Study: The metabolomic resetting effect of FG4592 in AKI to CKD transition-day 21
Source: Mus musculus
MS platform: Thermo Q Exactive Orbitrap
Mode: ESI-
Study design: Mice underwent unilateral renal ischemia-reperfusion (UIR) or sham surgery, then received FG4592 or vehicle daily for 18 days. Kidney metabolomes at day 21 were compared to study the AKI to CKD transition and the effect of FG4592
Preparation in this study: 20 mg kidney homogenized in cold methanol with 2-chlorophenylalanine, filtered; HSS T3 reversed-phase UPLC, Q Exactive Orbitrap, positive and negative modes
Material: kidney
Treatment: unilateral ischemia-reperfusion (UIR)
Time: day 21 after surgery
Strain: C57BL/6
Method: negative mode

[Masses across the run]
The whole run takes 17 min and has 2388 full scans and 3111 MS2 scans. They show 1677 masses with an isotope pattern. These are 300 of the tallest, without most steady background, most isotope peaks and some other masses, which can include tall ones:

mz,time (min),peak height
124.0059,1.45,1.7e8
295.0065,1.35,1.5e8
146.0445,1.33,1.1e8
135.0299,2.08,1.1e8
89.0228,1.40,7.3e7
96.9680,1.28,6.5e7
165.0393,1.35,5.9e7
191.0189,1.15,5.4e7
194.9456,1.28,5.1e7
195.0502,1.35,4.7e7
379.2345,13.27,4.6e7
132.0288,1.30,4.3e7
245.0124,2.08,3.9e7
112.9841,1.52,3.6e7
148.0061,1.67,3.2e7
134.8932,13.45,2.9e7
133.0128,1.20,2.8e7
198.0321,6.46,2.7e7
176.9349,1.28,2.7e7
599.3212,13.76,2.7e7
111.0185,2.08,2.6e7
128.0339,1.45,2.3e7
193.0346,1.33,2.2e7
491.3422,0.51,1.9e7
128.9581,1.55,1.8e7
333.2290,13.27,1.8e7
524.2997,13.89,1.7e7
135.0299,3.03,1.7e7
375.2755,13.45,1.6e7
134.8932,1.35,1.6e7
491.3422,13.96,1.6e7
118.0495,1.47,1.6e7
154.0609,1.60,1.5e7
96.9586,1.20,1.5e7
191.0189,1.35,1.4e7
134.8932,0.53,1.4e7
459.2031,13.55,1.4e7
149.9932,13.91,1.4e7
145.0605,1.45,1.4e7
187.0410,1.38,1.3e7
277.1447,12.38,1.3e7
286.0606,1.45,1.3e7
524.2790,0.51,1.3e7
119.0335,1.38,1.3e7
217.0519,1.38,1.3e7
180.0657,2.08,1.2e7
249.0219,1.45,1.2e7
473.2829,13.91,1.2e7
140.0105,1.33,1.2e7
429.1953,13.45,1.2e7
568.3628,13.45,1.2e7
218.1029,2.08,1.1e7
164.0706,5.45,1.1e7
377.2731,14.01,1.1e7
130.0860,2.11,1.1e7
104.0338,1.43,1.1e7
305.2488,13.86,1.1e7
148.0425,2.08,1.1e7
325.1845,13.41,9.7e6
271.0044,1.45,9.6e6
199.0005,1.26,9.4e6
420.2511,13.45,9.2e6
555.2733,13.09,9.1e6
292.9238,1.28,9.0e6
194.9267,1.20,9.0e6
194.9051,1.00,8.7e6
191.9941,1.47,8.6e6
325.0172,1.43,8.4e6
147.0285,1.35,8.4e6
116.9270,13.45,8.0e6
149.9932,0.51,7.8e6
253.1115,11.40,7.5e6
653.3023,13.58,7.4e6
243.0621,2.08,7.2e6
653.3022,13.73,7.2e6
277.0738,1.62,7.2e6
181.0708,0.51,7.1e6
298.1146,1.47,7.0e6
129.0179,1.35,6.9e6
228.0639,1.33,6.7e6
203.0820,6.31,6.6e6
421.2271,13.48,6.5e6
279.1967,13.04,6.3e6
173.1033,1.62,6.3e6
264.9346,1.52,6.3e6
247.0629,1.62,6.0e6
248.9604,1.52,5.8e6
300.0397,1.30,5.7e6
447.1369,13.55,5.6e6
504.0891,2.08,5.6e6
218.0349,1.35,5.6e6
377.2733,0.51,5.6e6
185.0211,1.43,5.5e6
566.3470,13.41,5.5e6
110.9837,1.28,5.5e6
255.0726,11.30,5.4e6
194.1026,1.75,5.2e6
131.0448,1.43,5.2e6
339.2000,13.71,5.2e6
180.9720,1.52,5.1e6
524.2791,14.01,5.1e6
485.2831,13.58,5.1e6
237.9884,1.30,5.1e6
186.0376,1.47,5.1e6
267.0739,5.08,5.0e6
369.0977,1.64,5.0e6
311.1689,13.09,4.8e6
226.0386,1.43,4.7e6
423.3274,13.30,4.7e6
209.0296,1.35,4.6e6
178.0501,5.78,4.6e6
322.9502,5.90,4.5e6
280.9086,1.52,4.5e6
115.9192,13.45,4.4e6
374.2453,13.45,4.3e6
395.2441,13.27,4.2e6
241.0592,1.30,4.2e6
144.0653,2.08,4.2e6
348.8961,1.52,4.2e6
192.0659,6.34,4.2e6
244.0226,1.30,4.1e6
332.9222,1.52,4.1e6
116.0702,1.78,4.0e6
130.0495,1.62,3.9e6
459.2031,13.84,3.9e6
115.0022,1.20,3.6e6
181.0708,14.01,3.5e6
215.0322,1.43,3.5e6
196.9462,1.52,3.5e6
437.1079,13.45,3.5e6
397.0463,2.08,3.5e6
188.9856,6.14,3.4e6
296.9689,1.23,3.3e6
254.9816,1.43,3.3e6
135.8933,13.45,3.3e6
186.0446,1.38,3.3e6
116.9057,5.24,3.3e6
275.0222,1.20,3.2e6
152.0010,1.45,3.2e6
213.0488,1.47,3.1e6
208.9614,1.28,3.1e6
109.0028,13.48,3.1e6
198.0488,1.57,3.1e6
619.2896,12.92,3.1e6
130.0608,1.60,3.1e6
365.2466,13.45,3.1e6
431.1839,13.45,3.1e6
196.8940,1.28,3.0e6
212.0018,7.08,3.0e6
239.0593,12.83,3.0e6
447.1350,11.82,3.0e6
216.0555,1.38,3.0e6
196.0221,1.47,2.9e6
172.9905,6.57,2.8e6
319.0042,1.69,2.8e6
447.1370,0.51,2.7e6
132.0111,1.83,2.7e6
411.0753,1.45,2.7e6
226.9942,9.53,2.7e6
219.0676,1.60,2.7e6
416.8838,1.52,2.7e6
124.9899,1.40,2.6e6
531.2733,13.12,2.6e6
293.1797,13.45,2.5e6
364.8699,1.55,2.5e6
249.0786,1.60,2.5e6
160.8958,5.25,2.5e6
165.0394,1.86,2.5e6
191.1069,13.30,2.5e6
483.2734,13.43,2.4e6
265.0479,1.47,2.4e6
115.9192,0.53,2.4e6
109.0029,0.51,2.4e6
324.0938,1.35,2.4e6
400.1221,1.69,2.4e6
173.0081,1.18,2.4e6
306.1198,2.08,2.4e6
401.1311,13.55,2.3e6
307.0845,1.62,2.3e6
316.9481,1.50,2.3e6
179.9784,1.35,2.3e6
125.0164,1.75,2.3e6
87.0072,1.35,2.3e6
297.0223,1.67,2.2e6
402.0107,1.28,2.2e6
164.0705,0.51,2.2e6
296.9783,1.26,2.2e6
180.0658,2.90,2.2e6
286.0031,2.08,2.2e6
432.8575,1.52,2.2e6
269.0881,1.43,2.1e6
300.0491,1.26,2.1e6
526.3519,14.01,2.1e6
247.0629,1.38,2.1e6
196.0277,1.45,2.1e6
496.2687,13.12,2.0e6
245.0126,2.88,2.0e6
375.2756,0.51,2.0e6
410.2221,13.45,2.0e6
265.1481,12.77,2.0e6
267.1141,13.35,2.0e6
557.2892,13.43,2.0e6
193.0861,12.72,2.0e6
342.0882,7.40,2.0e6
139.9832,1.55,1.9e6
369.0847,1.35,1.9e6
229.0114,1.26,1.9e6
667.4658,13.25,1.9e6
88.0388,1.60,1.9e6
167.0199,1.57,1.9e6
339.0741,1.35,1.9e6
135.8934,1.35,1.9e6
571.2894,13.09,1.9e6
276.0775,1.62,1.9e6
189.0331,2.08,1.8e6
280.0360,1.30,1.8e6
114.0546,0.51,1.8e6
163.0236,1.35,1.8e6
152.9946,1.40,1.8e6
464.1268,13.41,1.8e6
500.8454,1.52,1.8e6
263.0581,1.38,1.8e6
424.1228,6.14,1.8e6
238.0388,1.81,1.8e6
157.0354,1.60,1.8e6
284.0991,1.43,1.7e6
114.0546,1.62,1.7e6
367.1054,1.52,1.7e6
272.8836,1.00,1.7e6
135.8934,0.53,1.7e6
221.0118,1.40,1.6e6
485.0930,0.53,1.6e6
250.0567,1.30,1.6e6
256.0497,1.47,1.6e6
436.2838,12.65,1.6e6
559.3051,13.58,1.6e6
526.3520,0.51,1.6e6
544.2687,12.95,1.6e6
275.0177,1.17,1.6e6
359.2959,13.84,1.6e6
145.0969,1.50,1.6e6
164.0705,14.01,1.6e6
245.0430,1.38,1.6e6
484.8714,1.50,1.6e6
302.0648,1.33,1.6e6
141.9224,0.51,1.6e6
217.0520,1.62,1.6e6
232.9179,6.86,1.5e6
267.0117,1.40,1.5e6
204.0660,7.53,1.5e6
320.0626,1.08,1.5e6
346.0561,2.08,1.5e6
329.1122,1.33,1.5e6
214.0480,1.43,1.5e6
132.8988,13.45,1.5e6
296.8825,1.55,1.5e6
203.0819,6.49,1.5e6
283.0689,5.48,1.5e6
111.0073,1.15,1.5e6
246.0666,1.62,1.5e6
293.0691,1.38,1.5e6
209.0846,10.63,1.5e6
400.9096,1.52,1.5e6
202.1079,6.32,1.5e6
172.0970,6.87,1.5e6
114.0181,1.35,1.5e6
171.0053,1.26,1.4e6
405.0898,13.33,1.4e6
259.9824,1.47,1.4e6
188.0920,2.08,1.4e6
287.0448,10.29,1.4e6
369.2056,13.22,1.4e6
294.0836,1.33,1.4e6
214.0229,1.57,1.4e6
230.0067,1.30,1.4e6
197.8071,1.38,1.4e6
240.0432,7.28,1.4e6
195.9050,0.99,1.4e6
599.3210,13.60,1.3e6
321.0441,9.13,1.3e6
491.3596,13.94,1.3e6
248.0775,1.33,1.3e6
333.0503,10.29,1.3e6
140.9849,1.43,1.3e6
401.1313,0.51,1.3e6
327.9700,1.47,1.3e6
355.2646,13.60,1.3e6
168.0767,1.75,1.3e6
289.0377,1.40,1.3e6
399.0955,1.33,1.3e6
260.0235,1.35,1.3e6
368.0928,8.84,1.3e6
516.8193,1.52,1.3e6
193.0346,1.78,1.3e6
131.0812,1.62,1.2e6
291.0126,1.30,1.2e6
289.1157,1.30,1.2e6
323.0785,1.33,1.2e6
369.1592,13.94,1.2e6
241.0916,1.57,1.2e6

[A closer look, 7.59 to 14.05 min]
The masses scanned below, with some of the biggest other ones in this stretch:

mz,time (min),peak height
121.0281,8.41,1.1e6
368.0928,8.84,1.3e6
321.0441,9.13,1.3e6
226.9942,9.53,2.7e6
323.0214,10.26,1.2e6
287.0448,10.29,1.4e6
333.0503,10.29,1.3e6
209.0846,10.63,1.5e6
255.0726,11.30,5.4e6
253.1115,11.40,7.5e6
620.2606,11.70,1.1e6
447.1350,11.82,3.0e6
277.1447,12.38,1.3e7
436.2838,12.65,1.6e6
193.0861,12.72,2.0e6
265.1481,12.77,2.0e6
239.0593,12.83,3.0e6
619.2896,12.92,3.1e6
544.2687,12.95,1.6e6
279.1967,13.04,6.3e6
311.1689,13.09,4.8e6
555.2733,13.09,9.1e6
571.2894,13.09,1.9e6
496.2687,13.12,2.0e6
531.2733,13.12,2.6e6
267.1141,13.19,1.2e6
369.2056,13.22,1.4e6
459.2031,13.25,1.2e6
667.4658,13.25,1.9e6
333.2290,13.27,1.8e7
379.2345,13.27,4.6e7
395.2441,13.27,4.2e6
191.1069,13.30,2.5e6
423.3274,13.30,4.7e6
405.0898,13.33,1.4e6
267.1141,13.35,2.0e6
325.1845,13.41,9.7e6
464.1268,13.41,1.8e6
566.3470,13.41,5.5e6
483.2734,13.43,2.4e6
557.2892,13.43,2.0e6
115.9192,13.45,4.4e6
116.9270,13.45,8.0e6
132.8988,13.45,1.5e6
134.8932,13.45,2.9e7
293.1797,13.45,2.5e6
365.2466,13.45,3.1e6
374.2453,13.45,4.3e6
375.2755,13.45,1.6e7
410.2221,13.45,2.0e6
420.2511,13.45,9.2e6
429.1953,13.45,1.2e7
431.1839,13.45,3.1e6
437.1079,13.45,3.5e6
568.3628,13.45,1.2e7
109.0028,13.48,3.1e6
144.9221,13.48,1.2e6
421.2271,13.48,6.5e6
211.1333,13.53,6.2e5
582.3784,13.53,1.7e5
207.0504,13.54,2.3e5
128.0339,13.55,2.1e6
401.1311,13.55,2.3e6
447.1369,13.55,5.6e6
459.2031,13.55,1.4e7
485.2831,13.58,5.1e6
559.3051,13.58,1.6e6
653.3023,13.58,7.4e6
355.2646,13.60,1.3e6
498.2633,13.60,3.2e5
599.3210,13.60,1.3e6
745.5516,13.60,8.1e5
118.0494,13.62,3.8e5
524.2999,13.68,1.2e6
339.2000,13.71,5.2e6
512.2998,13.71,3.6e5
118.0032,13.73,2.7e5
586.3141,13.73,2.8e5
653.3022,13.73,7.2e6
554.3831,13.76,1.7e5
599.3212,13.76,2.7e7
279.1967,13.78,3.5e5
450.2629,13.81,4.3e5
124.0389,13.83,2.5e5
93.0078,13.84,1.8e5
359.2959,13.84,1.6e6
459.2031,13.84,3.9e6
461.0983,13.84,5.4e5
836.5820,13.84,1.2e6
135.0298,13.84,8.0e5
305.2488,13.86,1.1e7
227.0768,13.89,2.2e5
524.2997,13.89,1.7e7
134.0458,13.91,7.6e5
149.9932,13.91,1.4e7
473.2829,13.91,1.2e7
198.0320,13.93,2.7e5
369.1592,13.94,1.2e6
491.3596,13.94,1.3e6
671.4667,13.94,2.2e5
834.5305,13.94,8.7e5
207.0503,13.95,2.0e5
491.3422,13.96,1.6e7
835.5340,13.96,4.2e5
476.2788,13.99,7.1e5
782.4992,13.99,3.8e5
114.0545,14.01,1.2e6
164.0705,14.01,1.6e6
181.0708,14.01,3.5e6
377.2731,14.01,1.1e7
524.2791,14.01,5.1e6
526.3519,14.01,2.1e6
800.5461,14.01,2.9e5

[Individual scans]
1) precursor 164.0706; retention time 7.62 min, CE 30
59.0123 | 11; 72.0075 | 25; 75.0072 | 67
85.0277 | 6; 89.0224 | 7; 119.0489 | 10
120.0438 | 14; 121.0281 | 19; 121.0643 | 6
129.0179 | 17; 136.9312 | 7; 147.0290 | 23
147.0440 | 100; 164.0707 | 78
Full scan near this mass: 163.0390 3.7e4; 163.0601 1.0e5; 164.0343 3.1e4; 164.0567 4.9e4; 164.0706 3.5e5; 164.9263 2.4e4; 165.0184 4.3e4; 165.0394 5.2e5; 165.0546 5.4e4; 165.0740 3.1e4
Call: [M-H]- of C9H11NO2; best candidate, uncertain: Phenylalanine, NC(Cc1ccccc1)C(=O)O. Class: Carboxylic acids and derivatives.
Peak assignments:
59.0123 C2H3O2- loss of C7H7N
72.0075 C2H2NO2- loss of C7H8
85.0277 C4H5O2- loss of C5H5N
119.0489 C8H7O- loss of CH3NO
120.0438 C7H6NO- loss of C2H4O
121.0281 C7H5O2- loss of C2H5N
121.0643 C8H9O- loss of HNCO
147.0440 C9H7O2- loss of NH3
164.0707 precursor
Ranked candidates for C9H11NO2 [M-H]-:
Phenylalanine, NC(Cc1ccccc1)C(=O)O: 53%
something else: 47%

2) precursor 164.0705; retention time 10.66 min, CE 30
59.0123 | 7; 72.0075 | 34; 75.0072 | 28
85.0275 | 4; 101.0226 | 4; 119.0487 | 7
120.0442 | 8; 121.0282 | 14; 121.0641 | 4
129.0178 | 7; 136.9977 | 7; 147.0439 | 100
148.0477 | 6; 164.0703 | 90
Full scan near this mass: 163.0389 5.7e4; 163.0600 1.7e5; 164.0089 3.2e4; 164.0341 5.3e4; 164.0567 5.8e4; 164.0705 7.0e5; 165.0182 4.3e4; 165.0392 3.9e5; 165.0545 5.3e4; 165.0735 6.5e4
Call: [M-H]- of C9H11NO2; best candidate, uncertain: Phenylalanine, NC(Cc1ccccc1)C(=O)O. Class: Carboxylic acids and derivatives.
Peak assignments:
59.0123 C2H3O2- loss of C7H7N
72.0075 C2H2NO2- loss of C7H8
85.0275 C4H5O2- loss of C5H5N
119.0487 C8H7O- loss of CH3NO
120.0442 C7H6NO- loss of C2H4O
121.0282 C7H5O2- loss of C2H5N
121.0641 C8H9O- loss of HNCO
147.0439 C9H7O2- loss of NH3
164.0703 precursor
Ranked candidates for C9H11NO2 [M-H]-:
Phenylalanine, NC(Cc1ccccc1)C(=O)O: 53%
something else: 47%

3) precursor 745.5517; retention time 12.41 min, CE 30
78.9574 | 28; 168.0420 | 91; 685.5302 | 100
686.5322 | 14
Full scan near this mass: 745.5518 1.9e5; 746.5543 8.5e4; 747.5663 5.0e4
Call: Mass differences fit C2H4O2 to 685.5302. Formula candidates: C45H78O6P-, score 0.67. Top candidate: [M-H]- of C45H79O6P. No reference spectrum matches.

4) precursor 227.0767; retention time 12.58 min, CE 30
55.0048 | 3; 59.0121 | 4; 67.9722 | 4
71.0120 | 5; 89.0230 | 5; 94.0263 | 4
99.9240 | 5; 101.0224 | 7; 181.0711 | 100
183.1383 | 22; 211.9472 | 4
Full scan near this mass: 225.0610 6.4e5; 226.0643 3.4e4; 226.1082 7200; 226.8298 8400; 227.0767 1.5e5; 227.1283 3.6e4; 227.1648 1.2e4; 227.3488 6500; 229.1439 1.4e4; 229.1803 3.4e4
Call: [M+HCOO]- of C6H14O6. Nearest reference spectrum Mannitol, OCC(O)C(O)C(O)C(O)CO; the fit is partial, so an isomer is as likely.
Peak assignments:
59.0121 C2H3O2- loss of C5H12O6
71.0120 C3H3O2-
89.0230 C3H5O3- loss of C4H10O5
101.0224 C4H5O3-
181.0711 C6H13O6- loss of CH2O2

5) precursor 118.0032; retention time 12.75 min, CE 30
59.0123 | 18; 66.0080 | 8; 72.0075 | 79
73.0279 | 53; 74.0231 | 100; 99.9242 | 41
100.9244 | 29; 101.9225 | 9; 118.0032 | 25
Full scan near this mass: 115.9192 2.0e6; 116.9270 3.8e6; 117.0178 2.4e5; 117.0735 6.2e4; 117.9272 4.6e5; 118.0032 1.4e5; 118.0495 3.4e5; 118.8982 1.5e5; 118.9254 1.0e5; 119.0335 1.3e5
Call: Formula: undetermined. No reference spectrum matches. The spectrum may be mixed.

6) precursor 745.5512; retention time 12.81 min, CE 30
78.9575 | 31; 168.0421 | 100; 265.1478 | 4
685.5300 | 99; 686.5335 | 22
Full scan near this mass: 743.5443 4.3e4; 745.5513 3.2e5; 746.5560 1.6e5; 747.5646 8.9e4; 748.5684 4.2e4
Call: Level 3: SM 34:2;O2 | C39H77N2O6P | [M+HCOO]-. Sum composition; the individual chains are not resolved.
Peak assignments:
78.9575 O3P-
168.0421 C4H11NO4P-

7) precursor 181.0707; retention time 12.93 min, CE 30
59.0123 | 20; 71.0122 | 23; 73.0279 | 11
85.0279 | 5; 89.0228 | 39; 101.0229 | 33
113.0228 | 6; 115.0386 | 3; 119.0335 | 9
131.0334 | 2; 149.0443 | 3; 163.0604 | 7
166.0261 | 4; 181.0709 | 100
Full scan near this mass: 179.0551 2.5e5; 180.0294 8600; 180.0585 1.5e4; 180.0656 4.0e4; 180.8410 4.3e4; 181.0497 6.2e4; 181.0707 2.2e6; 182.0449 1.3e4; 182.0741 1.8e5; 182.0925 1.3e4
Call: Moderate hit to Mannitol, OCC(O)C(O)C(O)C(O)CO; C6H14O6 as [M-H]-. The formula is firmer than the structure.
Peak assignments:
59.0123 C2H3O2- loss of C4H10O4
71.0122 C3H3O2-
73.0279 C3H5O2- loss of C3H8O4
85.0279 C4H5O2-
89.0228 C3H5O3- loss of C3H8O3
101.0229 C4H5O3-
113.0228 C5H5O3-
115.0386 C5H7O3-
119.0335 C4H7O4- loss of C2H6O2
131.0334 C5H7O4-
149.0443 C5H9O5- loss of CH4O
163.0604 C6H11O5- loss of H2O
181.0709 precursor

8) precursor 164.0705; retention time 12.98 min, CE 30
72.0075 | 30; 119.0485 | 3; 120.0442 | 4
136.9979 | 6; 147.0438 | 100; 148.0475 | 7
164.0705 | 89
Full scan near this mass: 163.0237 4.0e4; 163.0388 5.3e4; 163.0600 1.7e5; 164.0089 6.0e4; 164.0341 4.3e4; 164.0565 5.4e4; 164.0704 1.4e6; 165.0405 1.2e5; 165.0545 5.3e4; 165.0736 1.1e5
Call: [M-H]- of Phenylalanine (C9H11NO2); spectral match. c1ccccc1CC(N)C(=O)O.
Peak assignments:
72.0075 C2H2NO2- loss of C7H8
119.0485 C8H7O- loss of CH3NO
147.0438 C9H7O2- loss of NH3
164.0705 precursor

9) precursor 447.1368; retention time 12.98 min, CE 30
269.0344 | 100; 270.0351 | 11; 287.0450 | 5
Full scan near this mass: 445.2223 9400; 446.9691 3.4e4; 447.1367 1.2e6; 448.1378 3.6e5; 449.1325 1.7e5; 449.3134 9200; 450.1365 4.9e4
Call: Formula candidates: C25H23N2O4S-, score 0.39; C14H28N2O12P-, score 0.08. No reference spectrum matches.

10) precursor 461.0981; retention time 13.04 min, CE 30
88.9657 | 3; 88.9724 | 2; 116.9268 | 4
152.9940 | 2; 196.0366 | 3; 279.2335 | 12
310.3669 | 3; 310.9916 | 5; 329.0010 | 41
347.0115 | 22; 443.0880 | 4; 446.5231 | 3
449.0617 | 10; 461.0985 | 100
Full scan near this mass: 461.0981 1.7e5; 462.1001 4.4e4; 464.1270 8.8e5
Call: Formula: undetermined. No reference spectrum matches.

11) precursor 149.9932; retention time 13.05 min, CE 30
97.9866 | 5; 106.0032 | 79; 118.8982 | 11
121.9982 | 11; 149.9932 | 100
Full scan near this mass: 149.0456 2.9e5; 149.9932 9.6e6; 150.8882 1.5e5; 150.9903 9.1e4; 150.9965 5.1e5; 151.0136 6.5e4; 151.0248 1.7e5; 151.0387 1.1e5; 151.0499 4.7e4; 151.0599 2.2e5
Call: Likely formula C5HN3O3 ([M-H]-, ion C5N3O3-).
Peak assignments:
106.0032 C4N3O- loss of CO2
121.9982 C4N3O2- loss of CO
149.9932 precursor
Ranked candidates for C5HN3O3 [M-H]-:
[1,3]oxazolo[5,4-d]pyrimidine-2,5-dione, O=C1N=CC2=NC(=O)OC2=N1: 6%
[1,2]oxazolo[3,4-d]pyridazine-3,7-dione, O=C1N=NC=C2C(=O)ON=C12: 5%
something else: 89%

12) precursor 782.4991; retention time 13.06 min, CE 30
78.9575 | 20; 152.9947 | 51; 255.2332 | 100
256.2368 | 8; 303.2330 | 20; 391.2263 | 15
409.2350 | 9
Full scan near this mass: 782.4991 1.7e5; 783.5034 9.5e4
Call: Ion formula C42H73NO10P-; adduct and structure open.

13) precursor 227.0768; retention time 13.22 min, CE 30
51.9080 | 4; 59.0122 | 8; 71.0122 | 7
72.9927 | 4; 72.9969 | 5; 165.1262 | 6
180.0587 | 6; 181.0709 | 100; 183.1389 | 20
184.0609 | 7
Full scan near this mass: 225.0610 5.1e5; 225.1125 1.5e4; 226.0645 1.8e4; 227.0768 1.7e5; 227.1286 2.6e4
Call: Ion formula C7H15O8-; adduct and structure open. Class: Organooxygen compounds.
Peak assignments:
59.0122 C2H3O2- loss of C5H12O6
71.0122 C3H3O2-
72.9927 C2HO3-
181.0709 C6H13O6- loss of CH2O2

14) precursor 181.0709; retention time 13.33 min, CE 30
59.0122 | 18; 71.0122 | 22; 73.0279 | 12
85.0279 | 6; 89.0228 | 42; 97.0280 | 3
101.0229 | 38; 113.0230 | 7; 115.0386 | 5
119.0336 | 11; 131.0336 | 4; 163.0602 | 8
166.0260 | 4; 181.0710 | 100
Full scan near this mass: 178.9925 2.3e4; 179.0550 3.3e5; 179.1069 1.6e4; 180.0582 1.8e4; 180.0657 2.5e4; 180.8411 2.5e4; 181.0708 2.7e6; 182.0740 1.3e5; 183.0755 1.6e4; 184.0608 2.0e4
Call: Tentative: Mannitol (C6H14O6, [M-H]-), OCC(O)C(O)C(O)C(O)CO, or a close isomer. A positional isomer or stereoisomer could give the same spectrum. (Organooxygen compounds).
Peak assignments:
59.0122 C2H3O2- loss of C4H10O4
71.0122 C3H3O2-
73.0279 C3H5O2- loss of C3H8O4
85.0279 C4H5O2-
89.0228 C3H5O3- loss of C3H8O3
97.0280 C5H5O2-
101.0229 C4H5O3-
113.0230 C5H5O3-
115.0386 C5H7O3-
119.0336 C4H7O4- loss of C2H6O2
131.0336 C5H7O4-
163.0602 C6H11O5- loss of H2O
181.0710 precursor

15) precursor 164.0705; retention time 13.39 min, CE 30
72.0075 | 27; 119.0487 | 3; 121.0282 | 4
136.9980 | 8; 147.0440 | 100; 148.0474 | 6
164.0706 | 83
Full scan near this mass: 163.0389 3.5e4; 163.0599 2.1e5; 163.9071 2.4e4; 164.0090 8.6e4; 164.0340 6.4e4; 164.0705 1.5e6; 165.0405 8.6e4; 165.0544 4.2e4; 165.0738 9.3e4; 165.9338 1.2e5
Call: Phenylalanine, C9H11NO2, [M-H]-, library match (level 2). SMILES NC(Cc1ccccc1)C(=O)O.
Peak assignments:
72.0075 C2H2NO2- loss of C7H8
119.0487 C8H7O- loss of CH3NO
121.0282 C7H5O2- loss of C2H5N
147.0440 C9H7O2- loss of NH3
164.0706 precursor

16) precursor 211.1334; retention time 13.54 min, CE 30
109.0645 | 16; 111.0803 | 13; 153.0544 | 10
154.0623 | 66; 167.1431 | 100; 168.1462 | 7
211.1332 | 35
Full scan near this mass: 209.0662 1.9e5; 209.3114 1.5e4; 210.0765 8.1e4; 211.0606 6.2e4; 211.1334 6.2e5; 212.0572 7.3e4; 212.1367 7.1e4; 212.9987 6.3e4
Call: Ion formula C12H19O3-; adduct and structure open.
Peak assignments:
109.0645 C7H9O- loss of C5H10O2
111.0803 C7H11O- loss of C5H8O2
153.0544 C8H9O3- loss of C4H10
167.1431 C11H19O- loss of CO2
211.1332 precursor

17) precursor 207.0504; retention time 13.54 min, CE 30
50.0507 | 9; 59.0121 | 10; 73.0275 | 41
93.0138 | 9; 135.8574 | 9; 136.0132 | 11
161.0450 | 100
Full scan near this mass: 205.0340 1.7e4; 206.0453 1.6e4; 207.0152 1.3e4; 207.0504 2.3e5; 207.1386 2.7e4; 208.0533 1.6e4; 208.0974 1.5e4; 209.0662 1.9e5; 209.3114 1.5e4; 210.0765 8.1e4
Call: Ion formula C7H11O7-; adduct and structure open.
Peak assignments:
59.0121 C2H3O2- loss of C5H8O5
73.0275 C3H5O2- loss of C4H6O5
161.0450 C6H9O5- loss of CH2O2

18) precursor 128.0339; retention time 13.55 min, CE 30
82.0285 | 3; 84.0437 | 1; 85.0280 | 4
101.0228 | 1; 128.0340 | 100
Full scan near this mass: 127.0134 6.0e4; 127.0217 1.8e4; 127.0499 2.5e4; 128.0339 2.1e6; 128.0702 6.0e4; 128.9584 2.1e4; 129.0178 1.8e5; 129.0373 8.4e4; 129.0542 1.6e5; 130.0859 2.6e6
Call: Ion formula C5H6NO3-; adduct and structure open.
Peak assignments:
82.0285 C4H4NO- loss of CH2O2
84.0437 C4H6NO- loss of CO2
85.0280 C4H5O2- loss of HNCO
101.0228 C4H5O3- loss of HCN
128.0340 precursor

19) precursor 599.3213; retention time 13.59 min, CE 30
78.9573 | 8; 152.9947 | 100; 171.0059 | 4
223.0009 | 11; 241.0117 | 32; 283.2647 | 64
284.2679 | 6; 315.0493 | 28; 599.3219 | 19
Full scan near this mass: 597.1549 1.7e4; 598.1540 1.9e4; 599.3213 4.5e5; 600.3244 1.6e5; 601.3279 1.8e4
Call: [M-H]- of LPI 18:0, C27H53O12P; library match, given at the level the spectrum supports. Branching and the place of the chain on the backbone are not determined. Compound class: lysophosphatidylinositol.
Peak assignments:
78.9573 O3P-
152.9947 C3H6O5P-

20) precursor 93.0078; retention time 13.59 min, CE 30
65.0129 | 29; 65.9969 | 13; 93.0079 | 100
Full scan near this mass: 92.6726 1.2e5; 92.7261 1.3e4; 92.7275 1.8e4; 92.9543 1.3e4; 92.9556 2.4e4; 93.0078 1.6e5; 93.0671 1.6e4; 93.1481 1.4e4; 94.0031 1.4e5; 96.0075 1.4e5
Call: Mass differences fit HCN to 65.9969, CO to 65.0129. Formula: undetermined. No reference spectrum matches. The spectrum may be mixed.

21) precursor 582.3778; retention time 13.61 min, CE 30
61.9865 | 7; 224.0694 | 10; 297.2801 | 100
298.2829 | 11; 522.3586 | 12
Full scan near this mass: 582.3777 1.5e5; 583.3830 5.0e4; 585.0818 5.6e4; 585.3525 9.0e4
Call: Ion formula C28H57NO9P-; adduct and structure open.

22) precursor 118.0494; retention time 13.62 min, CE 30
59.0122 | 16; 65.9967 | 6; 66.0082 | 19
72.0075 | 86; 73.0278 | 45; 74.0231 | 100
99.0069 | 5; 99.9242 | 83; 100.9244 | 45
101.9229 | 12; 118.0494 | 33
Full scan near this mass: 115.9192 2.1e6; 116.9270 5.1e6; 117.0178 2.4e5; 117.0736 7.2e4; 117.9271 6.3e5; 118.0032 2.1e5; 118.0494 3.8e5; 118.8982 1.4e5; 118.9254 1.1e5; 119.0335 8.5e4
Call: Likely formula C4H9NO3 ([M-H]-, ion C4H8NO3-). The spectrum may be mixed.
Peak assignments:
59.0122 C2H3O2- loss of C2H5NO
65.9967 C3NO-
72.0075 C2H2NO2- loss of C2H6O
73.0278 C3H5O2- loss of CH3NO
74.0231 C2H4NO2- loss of C2H4O
118.0494 precursor
Ranked candidates for C4H9NO3 [M-H]-:
threonine, CC(O)C(N)C(=O)O: 44%
O-methylserine, COCC(N)C(=O)O: 15%
1-nitrosobutane-2,3-diol, CC(O)C(O)CN=O: 3%
something else: 38%

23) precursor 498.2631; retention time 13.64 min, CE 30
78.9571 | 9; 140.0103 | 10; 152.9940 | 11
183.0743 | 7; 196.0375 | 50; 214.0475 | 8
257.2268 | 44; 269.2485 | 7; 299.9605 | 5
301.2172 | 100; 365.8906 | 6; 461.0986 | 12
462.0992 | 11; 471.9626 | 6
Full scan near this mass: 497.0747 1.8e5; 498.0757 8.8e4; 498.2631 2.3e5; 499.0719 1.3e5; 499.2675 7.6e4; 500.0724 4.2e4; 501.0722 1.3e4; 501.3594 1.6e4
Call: LPE 20:5, C25H42NO7P, [M-H]-; lysophosphatidylethanolamine by its class-specific fragments. Double-bond position and branching are not determined.
Peak assignments:
78.9571 O3P-
140.0103 C2H7NO4P-
152.9940 C3H6O5P-
257.2268 C19H29-

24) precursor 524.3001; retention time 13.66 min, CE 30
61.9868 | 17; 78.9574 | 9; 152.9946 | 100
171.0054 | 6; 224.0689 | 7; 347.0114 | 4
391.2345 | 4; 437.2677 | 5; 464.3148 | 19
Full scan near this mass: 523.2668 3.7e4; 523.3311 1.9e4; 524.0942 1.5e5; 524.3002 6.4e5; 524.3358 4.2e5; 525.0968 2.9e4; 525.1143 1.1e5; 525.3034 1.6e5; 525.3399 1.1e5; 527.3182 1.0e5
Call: Ion formula C24H47NO9P-; adduct and structure open.
Peak assignments:
78.9574 O3P-
152.9946 C3H6O5P-
171.0054 C3H8O6P-

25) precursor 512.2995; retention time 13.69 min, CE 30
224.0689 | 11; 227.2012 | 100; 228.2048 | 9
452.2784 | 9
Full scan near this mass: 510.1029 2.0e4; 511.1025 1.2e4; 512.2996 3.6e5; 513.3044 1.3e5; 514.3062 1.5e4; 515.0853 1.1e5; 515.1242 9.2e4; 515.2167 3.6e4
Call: Fragments are those of a lysophosphatidylcholine. Mass fits LPC 14:0, C22H46NO7P, as [M+HCOO]-.
Peak assignments:
227.2012 C14H27O2-

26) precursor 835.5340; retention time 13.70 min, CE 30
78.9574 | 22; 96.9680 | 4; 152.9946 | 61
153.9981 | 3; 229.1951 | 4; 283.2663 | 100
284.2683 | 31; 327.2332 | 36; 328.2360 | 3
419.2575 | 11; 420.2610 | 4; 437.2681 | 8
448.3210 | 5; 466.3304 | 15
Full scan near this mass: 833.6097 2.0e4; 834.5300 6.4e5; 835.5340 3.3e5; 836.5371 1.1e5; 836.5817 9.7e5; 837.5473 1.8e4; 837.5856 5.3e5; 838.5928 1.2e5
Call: Ion formula C43H80O13P-; adduct and structure open.

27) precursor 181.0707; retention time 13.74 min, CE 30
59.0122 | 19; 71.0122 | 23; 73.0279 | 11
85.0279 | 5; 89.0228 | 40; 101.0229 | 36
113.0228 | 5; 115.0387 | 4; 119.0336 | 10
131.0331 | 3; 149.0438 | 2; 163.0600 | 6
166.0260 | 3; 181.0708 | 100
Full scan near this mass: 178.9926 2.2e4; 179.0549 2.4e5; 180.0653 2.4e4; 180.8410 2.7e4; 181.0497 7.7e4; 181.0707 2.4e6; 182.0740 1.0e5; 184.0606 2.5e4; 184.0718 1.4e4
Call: Tentative: Mannitol (C6H14O6, [M-H]-), OCC(O)C(O)C(O)C(O)CO, or a close isomer. Belongs to Organic oxygen compounds > Organooxygen compounds.
Peak assignments:
59.0122 C2H3O2- loss of C4H10O4
71.0122 C3H3O2-
73.0279 C3H5O2- loss of C3H8O4
85.0279 C4H5O2-
89.0228 C3H5O3- loss of C3H8O3
101.0229 C4H5O3-
113.0228 C5H5O3-
115.0387 C5H7O3-
119.0336 C4H7O4- loss of C2H6O2
131.0331 C5H7O4-
149.0438 C5H9O5- loss of CH4O
163.0600 C6H11O5- loss of H2O
181.0708 precursor

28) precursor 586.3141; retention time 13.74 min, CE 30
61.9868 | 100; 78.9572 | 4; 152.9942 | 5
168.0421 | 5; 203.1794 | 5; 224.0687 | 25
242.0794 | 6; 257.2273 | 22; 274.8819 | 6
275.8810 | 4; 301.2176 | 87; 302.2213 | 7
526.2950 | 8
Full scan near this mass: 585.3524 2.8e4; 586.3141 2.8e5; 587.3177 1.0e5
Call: Ion formula probably C29H49NO9P-.
Peak assignments:
78.9572 O3P-
152.9942 C3H6O5P-
168.0421 C4H11NO4P-
203.1794 C15H23-

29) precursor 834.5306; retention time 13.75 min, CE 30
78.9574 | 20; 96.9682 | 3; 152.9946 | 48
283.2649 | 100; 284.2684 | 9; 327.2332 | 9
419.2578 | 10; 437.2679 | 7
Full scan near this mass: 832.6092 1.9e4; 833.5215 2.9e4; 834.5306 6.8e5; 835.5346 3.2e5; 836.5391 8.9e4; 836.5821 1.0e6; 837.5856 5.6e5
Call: Ion formula C46H77NO10P-; adduct and structure open.

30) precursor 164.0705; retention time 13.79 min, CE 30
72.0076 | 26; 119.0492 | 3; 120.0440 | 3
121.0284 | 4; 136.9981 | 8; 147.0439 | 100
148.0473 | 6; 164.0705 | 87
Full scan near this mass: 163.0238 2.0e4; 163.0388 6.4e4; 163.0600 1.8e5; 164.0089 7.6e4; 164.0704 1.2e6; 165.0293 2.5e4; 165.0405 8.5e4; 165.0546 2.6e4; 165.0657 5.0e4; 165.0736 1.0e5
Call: C9H11NO2, seen as [M-H]-. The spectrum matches Phenylalanine, OC(=O)C(N)Cc1ccccc1 (MSI level 2). Belongs to Organic acids and derivatives / Carboxylic acids and derivatives.
Peak assignments:
72.0076 C2H2NO2- loss of C7H8
119.0492 C8H7O- loss of CH3NO
121.0284 C7H5O2- loss of C2H5N
147.0439 C9H7O2- loss of NH3
164.0705 precursor

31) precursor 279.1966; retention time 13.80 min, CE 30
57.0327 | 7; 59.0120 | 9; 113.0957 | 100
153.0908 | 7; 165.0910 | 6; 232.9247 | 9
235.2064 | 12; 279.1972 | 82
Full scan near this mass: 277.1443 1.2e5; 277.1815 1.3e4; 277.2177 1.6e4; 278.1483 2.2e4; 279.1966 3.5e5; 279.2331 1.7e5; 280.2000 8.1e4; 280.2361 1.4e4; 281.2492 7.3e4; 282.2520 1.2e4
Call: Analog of FA 18:3;O; mass difference -14.0157, -CH2. Ion C17H27O3-, neutral C17H28O3. Treat the relationship as a lead only.
Peak assignments:
57.0327 C3H5O-
59.0120 C2H3O2-
113.0957 C7H13O- loss of C10H14O2
153.0908 C9H13O2- loss of C8H14O
165.0910 C10H13O2- loss of C7H14O

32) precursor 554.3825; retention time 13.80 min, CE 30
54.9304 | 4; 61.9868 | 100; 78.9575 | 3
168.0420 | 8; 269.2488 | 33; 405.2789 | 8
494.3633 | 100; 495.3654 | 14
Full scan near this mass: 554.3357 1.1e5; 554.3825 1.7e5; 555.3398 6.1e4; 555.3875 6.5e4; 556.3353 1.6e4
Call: Ion formula probably C34H52NO5-.
Peak assignments:
405.2789 C28H37O2- loss of C6H15NO3
494.3633 C32H48NO3- loss of C2H4O2

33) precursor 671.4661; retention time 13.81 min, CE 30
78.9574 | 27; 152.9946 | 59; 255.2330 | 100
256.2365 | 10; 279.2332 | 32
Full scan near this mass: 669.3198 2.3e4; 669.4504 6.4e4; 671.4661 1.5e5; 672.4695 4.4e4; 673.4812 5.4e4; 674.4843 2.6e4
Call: [M-H]- of PA 16:0_18:2, C37H69O8P (rule-based lipid annotation). Double-bond positions are not determined.
Peak assignments:
78.9574 O3P-
152.9946 C3H6O5P-

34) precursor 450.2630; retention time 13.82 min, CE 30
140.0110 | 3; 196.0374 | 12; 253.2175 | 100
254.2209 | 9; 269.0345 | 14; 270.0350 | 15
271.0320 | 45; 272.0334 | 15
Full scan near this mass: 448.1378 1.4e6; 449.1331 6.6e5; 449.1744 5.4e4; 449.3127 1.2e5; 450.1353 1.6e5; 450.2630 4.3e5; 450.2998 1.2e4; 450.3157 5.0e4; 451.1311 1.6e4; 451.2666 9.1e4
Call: Lipid: LPE 16:1 (C21H42NO7P, [M-H]-). Double-bond position and branching are not determined.

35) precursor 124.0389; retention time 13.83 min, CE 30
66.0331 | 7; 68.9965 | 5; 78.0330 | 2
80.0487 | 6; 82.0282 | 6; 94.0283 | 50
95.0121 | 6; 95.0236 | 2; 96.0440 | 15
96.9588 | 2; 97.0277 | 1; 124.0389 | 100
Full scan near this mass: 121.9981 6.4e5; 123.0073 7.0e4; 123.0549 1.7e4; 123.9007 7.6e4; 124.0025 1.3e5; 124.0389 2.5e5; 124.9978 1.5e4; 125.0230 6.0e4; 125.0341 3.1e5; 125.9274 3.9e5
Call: Likely formula C6H7NO2 ([M-H]-, ion C6H6NO2-).
Peak assignments:
66.0331 C4H4N- loss of C2H2O2
68.9965 C3HO2- loss of C3H5N
80.0487 C5H6N- loss of CO2
82.0282 C4H4NO- loss of C2H2O
94.0283 C5H4NO- loss of CH2O
95.0121 C5H3O2- loss of CH3N
96.0440 C5H6NO- loss of CO
124.0389 precursor

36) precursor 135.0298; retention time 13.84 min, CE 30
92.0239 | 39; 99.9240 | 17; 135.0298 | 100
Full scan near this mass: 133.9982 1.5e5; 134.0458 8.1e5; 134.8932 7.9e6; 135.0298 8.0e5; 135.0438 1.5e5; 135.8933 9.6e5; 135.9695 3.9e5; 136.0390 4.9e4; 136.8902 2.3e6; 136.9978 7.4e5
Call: Ion formula C5H3N4O-; adduct and structure open.
Peak assignments:
92.0239 C4H2N3- loss of HNCO
135.0298 precursor

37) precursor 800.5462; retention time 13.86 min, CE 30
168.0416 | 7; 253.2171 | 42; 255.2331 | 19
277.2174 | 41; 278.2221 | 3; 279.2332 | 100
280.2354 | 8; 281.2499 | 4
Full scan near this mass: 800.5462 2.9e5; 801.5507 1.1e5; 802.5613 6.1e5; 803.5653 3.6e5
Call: Ion formula C43H79NO10P-; adduct and structure open. This scan alone may not settle the call.

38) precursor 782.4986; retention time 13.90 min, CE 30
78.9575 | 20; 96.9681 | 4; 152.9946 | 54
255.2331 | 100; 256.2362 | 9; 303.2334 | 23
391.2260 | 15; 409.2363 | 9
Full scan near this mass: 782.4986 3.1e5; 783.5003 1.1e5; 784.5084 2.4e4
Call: Ion formula C42H73NO10P-; adduct and structure open.

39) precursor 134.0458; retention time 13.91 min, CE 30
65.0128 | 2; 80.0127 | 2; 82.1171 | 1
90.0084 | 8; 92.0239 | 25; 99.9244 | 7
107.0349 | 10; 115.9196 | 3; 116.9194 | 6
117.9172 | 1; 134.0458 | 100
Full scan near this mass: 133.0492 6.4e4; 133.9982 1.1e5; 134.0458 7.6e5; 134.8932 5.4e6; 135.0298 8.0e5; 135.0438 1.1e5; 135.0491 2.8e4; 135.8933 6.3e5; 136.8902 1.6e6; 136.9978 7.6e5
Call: Ion formula C5H4N5-; adduct and structure open.
Peak assignments:
65.0128 C3HN2- loss of C2H3N3
90.0084 C4N3- loss of CH4N2
92.0239 C4H2N3- loss of CH2N2
107.0349 C4H3N4- loss of HCN
134.0458 precursor

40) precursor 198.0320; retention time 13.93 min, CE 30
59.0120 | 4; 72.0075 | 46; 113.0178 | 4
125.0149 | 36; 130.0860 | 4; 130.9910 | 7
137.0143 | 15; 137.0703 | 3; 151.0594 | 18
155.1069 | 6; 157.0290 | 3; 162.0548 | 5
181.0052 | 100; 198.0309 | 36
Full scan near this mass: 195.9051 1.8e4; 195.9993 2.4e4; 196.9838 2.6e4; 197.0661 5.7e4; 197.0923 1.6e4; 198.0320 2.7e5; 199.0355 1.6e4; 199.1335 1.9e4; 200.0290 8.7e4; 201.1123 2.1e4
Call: Ion formula C9H9ClNO2-; adduct and structure open. Class: Carboxylic acids and derivatives.
Peak assignments:
59.0120 C2H3O2- loss of C7H6ClN
72.0075 C2H2NO2- loss of C7H7Cl
125.0149 C7H6Cl- loss of C2H3NO2
137.0143 C8H6Cl- loss of CH3NO2
162.0548 C9H8NO2- loss of HCl
181.0052 C9H6ClO2- loss of NH3
198.0309 precursor

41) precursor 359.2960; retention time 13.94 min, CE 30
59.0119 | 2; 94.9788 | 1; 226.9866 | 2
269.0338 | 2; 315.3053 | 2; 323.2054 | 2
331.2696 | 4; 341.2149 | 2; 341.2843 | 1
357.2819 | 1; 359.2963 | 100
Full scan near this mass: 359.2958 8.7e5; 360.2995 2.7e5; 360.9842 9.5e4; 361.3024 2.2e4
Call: Mass differences fit H2O to 341.2843, CO2 to 315.3053. By mass alone: 59.0119 C2H3O2-. Formula: undetermined. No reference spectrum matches.

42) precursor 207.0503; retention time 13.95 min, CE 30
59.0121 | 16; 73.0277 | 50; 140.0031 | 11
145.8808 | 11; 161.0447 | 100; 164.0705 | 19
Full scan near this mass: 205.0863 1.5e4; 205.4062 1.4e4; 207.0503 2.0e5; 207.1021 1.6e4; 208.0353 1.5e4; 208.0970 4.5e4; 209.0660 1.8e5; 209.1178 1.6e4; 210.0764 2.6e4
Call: Ion formula C7H11O7-; adduct and structure open.
Peak assignments:
59.0121 C2H3O2- loss of C5H8O5
73.0277 C3H5O2- loss of C4H6O5
161.0447 C6H9O5- loss of CH2O2

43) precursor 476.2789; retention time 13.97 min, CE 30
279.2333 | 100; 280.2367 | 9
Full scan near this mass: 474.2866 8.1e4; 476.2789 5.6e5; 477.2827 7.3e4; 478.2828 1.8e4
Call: Lipid: LPE 18:2 (C23H44NO7P, [M-H]-).

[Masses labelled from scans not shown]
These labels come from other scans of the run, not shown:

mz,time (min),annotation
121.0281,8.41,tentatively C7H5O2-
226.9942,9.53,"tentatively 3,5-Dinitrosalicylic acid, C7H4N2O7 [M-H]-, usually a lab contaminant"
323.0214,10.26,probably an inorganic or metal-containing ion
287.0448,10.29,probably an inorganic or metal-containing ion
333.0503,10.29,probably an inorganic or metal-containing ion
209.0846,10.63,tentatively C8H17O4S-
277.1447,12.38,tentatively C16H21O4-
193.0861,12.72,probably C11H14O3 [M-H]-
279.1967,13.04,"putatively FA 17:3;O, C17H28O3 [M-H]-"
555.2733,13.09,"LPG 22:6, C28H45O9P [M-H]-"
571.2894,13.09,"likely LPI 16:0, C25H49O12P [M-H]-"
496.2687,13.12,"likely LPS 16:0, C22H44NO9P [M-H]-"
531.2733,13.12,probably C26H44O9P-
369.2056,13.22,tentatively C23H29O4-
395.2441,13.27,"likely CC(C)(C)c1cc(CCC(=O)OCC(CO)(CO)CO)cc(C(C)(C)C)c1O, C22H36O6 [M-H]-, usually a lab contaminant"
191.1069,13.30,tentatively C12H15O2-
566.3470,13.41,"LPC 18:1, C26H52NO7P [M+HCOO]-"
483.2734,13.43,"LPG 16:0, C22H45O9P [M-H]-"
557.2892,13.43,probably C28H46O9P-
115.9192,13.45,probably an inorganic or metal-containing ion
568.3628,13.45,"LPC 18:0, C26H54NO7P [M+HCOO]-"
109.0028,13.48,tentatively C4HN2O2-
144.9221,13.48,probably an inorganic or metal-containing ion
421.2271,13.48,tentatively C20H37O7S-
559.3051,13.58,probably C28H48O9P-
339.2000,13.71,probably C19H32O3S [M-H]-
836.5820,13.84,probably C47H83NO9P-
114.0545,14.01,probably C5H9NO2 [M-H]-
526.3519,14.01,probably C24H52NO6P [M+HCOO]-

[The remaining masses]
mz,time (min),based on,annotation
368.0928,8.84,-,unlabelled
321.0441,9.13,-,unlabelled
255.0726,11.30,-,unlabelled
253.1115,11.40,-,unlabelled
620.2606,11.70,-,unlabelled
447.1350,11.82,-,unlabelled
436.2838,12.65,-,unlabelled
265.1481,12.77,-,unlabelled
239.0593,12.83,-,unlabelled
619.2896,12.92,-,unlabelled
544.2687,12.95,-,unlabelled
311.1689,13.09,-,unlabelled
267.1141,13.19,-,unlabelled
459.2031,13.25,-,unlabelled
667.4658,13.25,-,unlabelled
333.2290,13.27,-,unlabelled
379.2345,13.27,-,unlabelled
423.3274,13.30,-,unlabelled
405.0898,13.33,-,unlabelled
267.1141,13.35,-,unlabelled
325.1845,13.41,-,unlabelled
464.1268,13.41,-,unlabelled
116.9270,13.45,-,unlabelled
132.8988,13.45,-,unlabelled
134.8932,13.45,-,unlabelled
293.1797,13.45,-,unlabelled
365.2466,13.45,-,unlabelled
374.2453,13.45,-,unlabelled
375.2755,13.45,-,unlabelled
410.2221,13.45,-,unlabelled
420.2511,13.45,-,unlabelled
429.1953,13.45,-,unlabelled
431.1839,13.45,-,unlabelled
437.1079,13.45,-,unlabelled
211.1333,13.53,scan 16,C12H19O3-
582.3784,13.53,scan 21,probably C28H57NO9P-
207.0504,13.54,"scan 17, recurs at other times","C7H11O7- (perhaps background, or a peak's tail)"
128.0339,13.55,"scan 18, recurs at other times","C5H6NO3- (perhaps background, or a peak's tail)"
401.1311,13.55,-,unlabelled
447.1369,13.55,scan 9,unlabelled
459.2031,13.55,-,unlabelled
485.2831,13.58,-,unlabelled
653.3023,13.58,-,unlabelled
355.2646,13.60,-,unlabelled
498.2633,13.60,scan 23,"LPE 20:5, C25H42NO7P [M-H]-"
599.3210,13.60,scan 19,"putatively LPI 18:0, C27H53O12P [M-H]-"
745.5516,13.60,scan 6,"SM 34:2;O2, C39H77N2O6P [M+HCOO]-"
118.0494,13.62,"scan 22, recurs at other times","probably C4H9NO3 [M-H]- (the spectrum may be mixed) (perhaps background, or a peak's tail)"
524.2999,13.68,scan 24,C24H47NO9P-
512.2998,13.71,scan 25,"LPC 14:0, C22H46NO7P [M+HCOO]-"
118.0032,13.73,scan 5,unlabelled
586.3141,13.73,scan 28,tentatively C29H49NO9P-
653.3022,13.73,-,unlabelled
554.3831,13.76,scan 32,tentatively C34H52NO5-
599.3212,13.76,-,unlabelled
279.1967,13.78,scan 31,C17H27O3-
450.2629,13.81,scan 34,"LPE 16:1, C21H42NO7P [M-H]-"
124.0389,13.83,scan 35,probably C6H7NO2 [M-H]-
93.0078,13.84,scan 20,unlabelled
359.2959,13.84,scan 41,unlabelled
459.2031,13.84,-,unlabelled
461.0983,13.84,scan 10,unlabelled
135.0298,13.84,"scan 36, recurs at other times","C5H3N4O- (perhaps background, or a peak's tail)"
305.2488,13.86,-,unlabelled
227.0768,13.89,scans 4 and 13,"tentatively Mannitol or an isomer, C6H14O6 [M+HCOO]-"
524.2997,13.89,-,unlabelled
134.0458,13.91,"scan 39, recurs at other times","C5H4N5- (perhaps background, or a peak's tail)"
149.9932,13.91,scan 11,probably C5HN3O3 [M-H]-
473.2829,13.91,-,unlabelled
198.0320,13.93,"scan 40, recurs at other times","C9H9ClNO2- (perhaps background, or a peak's tail)"
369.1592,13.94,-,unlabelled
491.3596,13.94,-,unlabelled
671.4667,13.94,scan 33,"PA 16:0_18:2, C37H69O8P [M-H]-"
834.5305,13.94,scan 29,probably C46H77NO10P-
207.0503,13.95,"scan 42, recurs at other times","C7H11O7- (perhaps background, or a peak's tail)"
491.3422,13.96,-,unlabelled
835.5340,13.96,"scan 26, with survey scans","probably an isotope peak of 834.5305, and not the ion that its scan alone suggests"
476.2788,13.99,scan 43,"LPE 18:2, C23H44NO7P [M-H]-"
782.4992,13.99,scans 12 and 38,probably C42H73NO10P-
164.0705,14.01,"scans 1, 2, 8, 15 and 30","putatively Phenylalanine, C9H11NO2 [M-H]-"
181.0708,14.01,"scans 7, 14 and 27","tentatively Mannitol or an isomer, C6H14O6 [M-H]-"
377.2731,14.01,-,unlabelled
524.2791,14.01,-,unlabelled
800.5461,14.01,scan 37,probably C43H79NO10P-